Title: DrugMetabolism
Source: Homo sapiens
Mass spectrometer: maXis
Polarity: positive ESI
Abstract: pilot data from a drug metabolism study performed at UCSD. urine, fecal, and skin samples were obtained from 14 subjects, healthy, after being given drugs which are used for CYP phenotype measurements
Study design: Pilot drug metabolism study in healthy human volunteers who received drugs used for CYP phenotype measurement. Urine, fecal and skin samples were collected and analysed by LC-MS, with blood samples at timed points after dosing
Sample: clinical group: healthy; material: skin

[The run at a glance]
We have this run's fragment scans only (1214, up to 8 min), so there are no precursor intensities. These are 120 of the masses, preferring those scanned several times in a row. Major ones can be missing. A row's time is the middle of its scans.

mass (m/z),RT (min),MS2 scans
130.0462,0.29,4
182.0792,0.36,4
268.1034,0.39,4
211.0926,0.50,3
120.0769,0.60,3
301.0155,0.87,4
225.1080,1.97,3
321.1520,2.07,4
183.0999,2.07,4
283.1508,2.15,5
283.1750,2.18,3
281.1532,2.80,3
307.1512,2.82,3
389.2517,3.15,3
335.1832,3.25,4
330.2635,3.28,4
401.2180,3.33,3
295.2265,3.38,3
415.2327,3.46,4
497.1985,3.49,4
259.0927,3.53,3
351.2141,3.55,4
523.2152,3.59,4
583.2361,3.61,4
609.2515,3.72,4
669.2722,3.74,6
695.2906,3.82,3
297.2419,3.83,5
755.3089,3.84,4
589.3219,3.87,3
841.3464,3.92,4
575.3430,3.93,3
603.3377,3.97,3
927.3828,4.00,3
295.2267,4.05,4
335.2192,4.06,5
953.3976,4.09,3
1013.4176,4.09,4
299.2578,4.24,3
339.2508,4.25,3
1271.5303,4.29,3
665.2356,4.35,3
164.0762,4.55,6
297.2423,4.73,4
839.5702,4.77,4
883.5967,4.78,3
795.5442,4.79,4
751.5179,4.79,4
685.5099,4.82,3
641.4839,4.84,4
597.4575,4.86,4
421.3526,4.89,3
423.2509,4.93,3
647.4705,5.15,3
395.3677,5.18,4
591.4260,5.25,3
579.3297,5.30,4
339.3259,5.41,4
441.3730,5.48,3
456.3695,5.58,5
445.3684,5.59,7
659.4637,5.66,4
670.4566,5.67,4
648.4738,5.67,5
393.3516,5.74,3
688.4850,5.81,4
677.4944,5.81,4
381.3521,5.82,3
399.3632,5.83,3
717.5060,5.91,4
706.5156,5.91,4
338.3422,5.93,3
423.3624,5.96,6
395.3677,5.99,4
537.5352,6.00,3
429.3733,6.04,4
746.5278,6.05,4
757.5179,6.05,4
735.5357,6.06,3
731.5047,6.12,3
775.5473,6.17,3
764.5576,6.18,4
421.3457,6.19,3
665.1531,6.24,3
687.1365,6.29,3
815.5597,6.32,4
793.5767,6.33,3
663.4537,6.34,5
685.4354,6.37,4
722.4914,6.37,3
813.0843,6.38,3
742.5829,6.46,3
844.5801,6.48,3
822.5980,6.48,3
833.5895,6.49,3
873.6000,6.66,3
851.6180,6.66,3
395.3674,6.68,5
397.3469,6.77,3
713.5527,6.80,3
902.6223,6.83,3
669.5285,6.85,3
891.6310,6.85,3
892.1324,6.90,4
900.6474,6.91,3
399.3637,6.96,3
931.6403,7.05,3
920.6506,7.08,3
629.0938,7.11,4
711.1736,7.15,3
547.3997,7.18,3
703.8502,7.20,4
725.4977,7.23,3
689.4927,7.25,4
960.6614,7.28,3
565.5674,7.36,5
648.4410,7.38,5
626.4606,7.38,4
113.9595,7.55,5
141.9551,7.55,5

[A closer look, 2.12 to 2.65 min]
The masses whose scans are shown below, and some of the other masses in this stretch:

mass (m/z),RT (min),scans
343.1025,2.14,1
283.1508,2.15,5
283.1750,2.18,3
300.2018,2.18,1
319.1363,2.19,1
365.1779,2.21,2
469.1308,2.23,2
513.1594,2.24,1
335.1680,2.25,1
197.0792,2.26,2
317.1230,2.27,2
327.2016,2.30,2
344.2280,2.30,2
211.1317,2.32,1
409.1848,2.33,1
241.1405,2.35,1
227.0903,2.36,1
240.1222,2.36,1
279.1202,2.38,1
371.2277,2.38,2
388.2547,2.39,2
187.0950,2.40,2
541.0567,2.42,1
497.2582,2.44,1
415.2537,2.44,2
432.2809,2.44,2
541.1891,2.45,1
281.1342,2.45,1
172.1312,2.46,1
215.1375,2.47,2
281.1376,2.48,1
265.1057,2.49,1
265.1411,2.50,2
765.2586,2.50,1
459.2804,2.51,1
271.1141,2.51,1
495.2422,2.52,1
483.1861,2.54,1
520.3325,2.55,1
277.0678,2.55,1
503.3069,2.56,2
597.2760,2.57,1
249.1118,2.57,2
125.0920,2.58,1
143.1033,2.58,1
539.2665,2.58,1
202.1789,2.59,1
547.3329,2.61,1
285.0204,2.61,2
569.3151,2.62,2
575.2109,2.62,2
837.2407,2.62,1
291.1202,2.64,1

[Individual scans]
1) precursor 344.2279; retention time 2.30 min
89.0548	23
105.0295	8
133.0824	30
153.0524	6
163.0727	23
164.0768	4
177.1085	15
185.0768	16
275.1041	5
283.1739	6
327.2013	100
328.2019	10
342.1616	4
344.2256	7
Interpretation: Ion formula probably C14H34NO8+. This ion alone may not settle the call. Much of the strong signal is not assigned to this ion.

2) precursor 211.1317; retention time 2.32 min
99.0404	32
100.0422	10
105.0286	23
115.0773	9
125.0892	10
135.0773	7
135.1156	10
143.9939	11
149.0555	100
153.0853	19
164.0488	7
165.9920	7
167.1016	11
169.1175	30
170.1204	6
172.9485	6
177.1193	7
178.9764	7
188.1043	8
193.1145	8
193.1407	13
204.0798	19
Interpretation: Ion formula C12H19O3+; adduct and structure open. This scan alone may not settle the call. Much of the strong signal is not assigned to this ion.

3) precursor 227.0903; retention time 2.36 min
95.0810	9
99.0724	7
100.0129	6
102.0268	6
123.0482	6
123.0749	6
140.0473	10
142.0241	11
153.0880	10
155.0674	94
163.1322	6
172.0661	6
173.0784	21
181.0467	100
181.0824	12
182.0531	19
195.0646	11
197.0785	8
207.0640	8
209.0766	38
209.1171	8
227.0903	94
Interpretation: Likely formula C11H14O5 ([M+H]+, ion C11H15O5+). Much of the strong signal is not assigned to this ion.

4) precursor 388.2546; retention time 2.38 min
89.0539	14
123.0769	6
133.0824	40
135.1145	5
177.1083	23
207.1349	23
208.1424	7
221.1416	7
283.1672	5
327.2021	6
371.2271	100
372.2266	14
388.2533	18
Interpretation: Ion formula probably C16H38NO9+. This ion alone may not settle the call.
Peak formulas, by exact mass: 388.2533 precursor; 371.2271 C16H35O9+ loss of NH3; 327.2021 C14H31O8+ loss of C2H7NO; 207.1349 C13H19O2+

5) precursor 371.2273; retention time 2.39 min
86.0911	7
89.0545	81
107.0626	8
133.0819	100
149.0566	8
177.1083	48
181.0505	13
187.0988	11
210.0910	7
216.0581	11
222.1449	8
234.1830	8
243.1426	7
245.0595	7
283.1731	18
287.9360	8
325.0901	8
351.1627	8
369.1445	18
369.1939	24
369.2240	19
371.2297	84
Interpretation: Ion formula probably C16H35O9+. This scan alone may not settle the call. Much of the strong signal is not assigned to this ion.

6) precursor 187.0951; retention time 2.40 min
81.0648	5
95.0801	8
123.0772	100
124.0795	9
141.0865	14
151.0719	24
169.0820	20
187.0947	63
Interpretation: Ion formula C9H15O4+; adduct and structure open. This scan alone may not settle the call.

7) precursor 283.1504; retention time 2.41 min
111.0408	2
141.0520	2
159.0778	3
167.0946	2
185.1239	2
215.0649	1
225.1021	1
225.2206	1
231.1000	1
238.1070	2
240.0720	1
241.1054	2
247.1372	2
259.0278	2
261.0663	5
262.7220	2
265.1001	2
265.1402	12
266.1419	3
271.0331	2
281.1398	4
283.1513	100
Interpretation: Ion formula probably C13H24NaO5+. This scan alone may not settle the call.

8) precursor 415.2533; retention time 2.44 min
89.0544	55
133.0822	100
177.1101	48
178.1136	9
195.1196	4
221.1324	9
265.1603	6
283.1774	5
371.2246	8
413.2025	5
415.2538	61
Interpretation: Ion formula C18H39O10+; adduct and structure open. This scan alone may not settle the call. Much of the strong signal is not assigned to this ion.

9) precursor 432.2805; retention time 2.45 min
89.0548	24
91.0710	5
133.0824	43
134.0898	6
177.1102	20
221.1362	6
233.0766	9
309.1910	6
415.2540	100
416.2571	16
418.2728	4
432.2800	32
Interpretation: Tentatively Nonaethylene glycol, OCCOCCOCCOCCOCCOCCOCCOCCOCCO (C18H38O10, [M+NH4]+). This ion alone may not settle the call.
Peak formulas, by exact mass: 432.2800 precursor; 415.2540 C18H39O10+ loss of NH3; 221.1362 C10H21O5+; 177.1102 C8H17O4+

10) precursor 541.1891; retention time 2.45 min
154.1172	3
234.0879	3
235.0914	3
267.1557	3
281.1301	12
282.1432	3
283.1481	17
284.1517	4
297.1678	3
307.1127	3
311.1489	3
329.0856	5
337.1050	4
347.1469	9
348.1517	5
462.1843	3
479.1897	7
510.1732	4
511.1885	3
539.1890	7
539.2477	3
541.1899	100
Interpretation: Likely formula C23H34O13 ([M+Na]+, ion C23H34NaO13+). This ion alone may not settle the call.
Peak formulas, by exact mass: 541.1899 precursor; 479.1897 C22H32NaO10+ loss of CH2O3; 337.1050 C20H17O5+; 311.1489 C16H23O6+; 307.1127 C14H20NaO6+; 235.0914 C11H16NaO4+

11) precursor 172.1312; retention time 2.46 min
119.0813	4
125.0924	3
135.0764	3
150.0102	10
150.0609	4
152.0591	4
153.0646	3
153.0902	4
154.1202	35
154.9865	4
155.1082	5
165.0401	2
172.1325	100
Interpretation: Ion formula C9H18NO2+; adduct and structure open. This scan alone may not settle the call.

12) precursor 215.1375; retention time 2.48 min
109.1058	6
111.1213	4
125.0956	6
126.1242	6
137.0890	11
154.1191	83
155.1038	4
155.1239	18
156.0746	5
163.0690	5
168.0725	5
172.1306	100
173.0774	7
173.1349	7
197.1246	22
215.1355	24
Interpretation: Ion formula C10H19N2O3+; adduct and structure open. This scan alone may not settle the call.

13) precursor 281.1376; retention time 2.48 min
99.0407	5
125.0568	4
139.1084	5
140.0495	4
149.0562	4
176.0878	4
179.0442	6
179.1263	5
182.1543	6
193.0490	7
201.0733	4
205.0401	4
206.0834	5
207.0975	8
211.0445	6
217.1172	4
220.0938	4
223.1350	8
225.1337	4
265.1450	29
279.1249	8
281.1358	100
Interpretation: Ion formula probably C15H21O5+. This scan alone may not settle the call.

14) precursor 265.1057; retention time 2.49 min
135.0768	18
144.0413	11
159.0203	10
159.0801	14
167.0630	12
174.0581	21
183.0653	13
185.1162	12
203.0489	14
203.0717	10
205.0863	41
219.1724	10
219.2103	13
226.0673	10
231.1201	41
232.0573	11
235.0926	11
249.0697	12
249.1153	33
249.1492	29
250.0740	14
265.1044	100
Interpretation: Ion formula C14H17O5+; adduct and structure open. This scan alone may not settle the call.

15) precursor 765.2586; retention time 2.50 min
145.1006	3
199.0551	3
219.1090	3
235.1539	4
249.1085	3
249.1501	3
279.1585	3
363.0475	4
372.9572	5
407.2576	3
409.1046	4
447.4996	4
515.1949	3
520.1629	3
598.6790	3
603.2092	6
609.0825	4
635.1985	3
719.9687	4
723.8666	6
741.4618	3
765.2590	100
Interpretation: Ion formula probably C34H46NaO18+. This scan alone may not settle the call.
Peak formulas, by exact mass: 765.2590 precursor; 279.1585 C16H23O4+; 249.1501 C15H21O3+; 235.1539 C11H23O5+; 145.1006 C11H13+

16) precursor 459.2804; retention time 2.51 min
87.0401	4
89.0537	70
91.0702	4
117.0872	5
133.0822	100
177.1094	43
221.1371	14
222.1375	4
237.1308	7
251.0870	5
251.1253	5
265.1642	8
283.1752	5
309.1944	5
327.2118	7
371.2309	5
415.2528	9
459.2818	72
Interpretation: Ion formula C20H43O11+; adduct and structure open. Much of the strong signal is not assigned to this ion.

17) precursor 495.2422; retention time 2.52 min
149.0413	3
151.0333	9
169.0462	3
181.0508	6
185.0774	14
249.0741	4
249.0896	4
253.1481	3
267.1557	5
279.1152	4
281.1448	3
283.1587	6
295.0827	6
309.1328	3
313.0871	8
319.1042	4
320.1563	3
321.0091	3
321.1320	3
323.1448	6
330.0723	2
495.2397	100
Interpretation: Ion formula probably C22H39O12+. This scan alone may not settle the call.

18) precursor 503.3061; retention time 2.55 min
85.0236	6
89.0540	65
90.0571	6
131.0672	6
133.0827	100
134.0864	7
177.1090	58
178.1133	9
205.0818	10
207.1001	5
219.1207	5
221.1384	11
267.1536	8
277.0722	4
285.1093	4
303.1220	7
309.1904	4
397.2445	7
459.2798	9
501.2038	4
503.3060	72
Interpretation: Ion formula C22H47O12+; adduct and structure open. This scan alone may not settle the call. Much of the strong signal is not assigned to this ion.

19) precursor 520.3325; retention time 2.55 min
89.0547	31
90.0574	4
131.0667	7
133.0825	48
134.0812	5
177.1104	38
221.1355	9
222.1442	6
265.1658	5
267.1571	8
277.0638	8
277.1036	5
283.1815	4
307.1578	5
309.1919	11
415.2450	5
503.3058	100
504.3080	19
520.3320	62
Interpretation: [M+NH4]+ of C22H46O12, probably undecaethylene glycol, OCCOCCOCCOCCOCCOCCOCCOCCOCCOCCOCCO. Class: Organooxygen compounds.
Chance of each structure for C22H46O12 [M+NH4]+: undecaethylene glycol, OCCOCCOCCOCCOCCOCCOCCOCCOCCOCCOCCO, p=82%; something else, p=18%
Peak formulas, by exact mass: 520.3320 precursor; 503.3058 C22H47O12+ loss of NH3; 277.1036 C15H17O5+; 267.1571 C15H23O4+; 221.1355 C10H21O5+ (piece *CCOCCOCCOCCOCCO); 177.1104 C8H17O4+ (piece *CCOCCOCCOCCO)

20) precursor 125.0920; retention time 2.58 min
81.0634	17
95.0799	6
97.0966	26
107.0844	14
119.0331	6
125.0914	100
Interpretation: Mass differences fit CO to 97.0966, CH2O to 95.0799. Formula: undetermined. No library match.

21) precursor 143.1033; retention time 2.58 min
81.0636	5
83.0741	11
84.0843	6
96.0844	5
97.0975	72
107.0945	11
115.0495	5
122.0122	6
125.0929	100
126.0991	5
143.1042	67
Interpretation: Mass differences fit H2O to 125.0929, CH2O2 to 97.0975. Formula: undetermined. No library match.

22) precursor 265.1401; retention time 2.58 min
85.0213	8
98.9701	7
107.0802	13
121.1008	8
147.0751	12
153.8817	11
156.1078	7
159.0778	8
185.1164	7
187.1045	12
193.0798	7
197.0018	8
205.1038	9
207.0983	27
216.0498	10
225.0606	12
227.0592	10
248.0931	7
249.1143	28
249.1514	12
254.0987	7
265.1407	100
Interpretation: Ion formula probably C15H21O4+. This scan alone may not settle the call.

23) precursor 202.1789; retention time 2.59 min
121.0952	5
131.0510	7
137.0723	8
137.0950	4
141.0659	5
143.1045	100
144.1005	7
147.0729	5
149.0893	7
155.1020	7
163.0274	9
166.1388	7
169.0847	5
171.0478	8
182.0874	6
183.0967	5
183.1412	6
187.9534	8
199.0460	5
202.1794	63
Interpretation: Ion formula C11H24NO2+; adduct and structure open. This scan alone may not settle the call.
Chance of each structure for C11H24NO2 [M]+: Hexanoylcholine, CCCCCC(=O)OCC[N+](C)(C)C, p=8%; 2-(2,3-dimethylbutanoyloxy)ethyl-trimethylazanium, CC(C)C(C)C(=O)OCC[N+](C)(C)C, p=3%; something else, p=89%
Peak formulas, by exact mass: 202.1794 precursor; 144.1005 C7H14NO2+ loss of C4H10; 143.1045 C8H15O2+ loss of C3H9N

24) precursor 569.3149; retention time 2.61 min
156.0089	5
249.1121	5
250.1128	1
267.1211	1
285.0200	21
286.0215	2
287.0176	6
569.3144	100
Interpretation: [M+Na]+ of C24H50O13, probably dodecaethylene glycol, OCCOCCOCCOCCOCCOCCOCCOCCOCCOCCOCCOCCO. This ion alone may not settle the call.
Peak formulas, by exact mass: 569.3144 precursor; 249.1121 C14H17O4+

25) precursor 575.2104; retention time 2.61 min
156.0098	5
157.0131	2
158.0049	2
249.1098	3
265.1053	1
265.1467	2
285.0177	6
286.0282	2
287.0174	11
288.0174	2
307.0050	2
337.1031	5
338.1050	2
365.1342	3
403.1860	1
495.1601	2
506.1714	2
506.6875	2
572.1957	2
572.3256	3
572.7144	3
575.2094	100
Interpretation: Ion formula probably C27H36NaO12+. This scan alone may not settle the call.
Peak formulas, by exact mass: 575.2094 precursor; 365.1342 C20H22NaO5+; 337.1031 C18H18NaO5+

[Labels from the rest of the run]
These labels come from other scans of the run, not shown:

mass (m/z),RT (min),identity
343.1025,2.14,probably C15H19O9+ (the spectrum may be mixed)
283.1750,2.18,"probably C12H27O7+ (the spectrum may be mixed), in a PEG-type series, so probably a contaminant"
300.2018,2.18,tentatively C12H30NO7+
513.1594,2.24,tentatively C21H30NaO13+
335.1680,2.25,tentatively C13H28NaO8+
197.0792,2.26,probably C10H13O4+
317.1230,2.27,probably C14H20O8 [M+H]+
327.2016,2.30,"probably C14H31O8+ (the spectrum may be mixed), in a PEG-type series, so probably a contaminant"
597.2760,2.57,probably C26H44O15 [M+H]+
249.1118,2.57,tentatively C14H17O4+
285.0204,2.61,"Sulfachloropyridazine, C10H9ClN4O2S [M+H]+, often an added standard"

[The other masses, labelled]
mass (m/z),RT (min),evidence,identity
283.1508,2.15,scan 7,tentatively C13H24NaO5+
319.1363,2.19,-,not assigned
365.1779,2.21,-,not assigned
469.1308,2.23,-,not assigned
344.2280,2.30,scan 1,tentatively C14H34NO8+ (the spectrum may be mixed)
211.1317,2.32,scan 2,probably C12H19O3+ (the spectrum may be mixed)
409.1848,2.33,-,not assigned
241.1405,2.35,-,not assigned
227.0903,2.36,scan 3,probably C11H14O5 [M+H]+ (the spectrum may be mixed)
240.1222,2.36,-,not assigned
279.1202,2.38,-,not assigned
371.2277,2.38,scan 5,"tentatively C16H35O9+ (the spectrum may be mixed), in a PEG-type series, so probably a contaminant"
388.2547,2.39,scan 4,tentatively C16H38NO9+
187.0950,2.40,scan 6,probably C9H15O4+
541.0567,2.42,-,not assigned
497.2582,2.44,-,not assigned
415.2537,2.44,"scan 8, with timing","probably [M+H]+ of the molecule that gives 432.2809 (tentatively Nonaethylene glycol), usually a lab contaminant"
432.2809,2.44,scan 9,"tentatively Nonaethylene glycol, C18H38O10 [M+NH4]+, usually a lab contaminant"
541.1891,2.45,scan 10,probably C23H34O13 [M+Na]+
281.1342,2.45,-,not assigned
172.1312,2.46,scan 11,probably C9H18NO2+
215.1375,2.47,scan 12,probably C10H19N2O3+
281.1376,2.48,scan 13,tentatively C15H21O5+
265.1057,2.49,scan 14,probably C14H17O5+
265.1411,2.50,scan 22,tentatively C15H21O4+
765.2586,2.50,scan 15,tentatively C34H46NaO18+
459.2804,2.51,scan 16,"probably C20H43O11+ (the spectrum may be mixed), in a PEG-type series, so probably a contaminant"
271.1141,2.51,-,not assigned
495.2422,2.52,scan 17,tentatively C22H39O12+
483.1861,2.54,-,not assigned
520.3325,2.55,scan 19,"likely undecaethylene glycol, C22H46O12 [M+NH4]+, usually a lab contaminant"
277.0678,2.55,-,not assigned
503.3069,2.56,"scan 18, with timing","probably [M+H]+ of the molecule that gives 520.3325 (likely undecaethylene glycol), usually a lab contaminant"
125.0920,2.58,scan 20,not assigned
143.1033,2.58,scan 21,not assigned
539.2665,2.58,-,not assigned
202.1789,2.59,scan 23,probably C11H24NO2+
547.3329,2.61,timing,"probably [M+H]+ of the molecule that gives 569.3151 (likely dodecaethylene glycol), usually a lab contaminant"
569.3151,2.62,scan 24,"likely dodecaethylene glycol, C24H50O13 [M+Na]+, usually a lab contaminant"
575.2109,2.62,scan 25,tentatively C27H36NaO12+
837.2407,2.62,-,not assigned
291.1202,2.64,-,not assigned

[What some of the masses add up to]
- At 2.44 min, 2 masses probably come from one molecule, tentatively Nonaethylene glycol (C18H38O10), usually a lab contaminant: 432.2809 [M+NH4]+ and 415.2537 [M+H]+.
- At 2.55 min, 2 masses probably come from one molecule, likely undecaethylene glycol (C22H46O12), usually a lab contaminant: 520.3325 [M+NH4]+ and 503.3069 [M+H]+.
- At 2.62 min, 2 masses probably come from one molecule, likely dodecaethylene glycol (C24H50O13), usually a lab contaminant: 569.3151 [M+Na]+ and 547.3329 [M+H]+.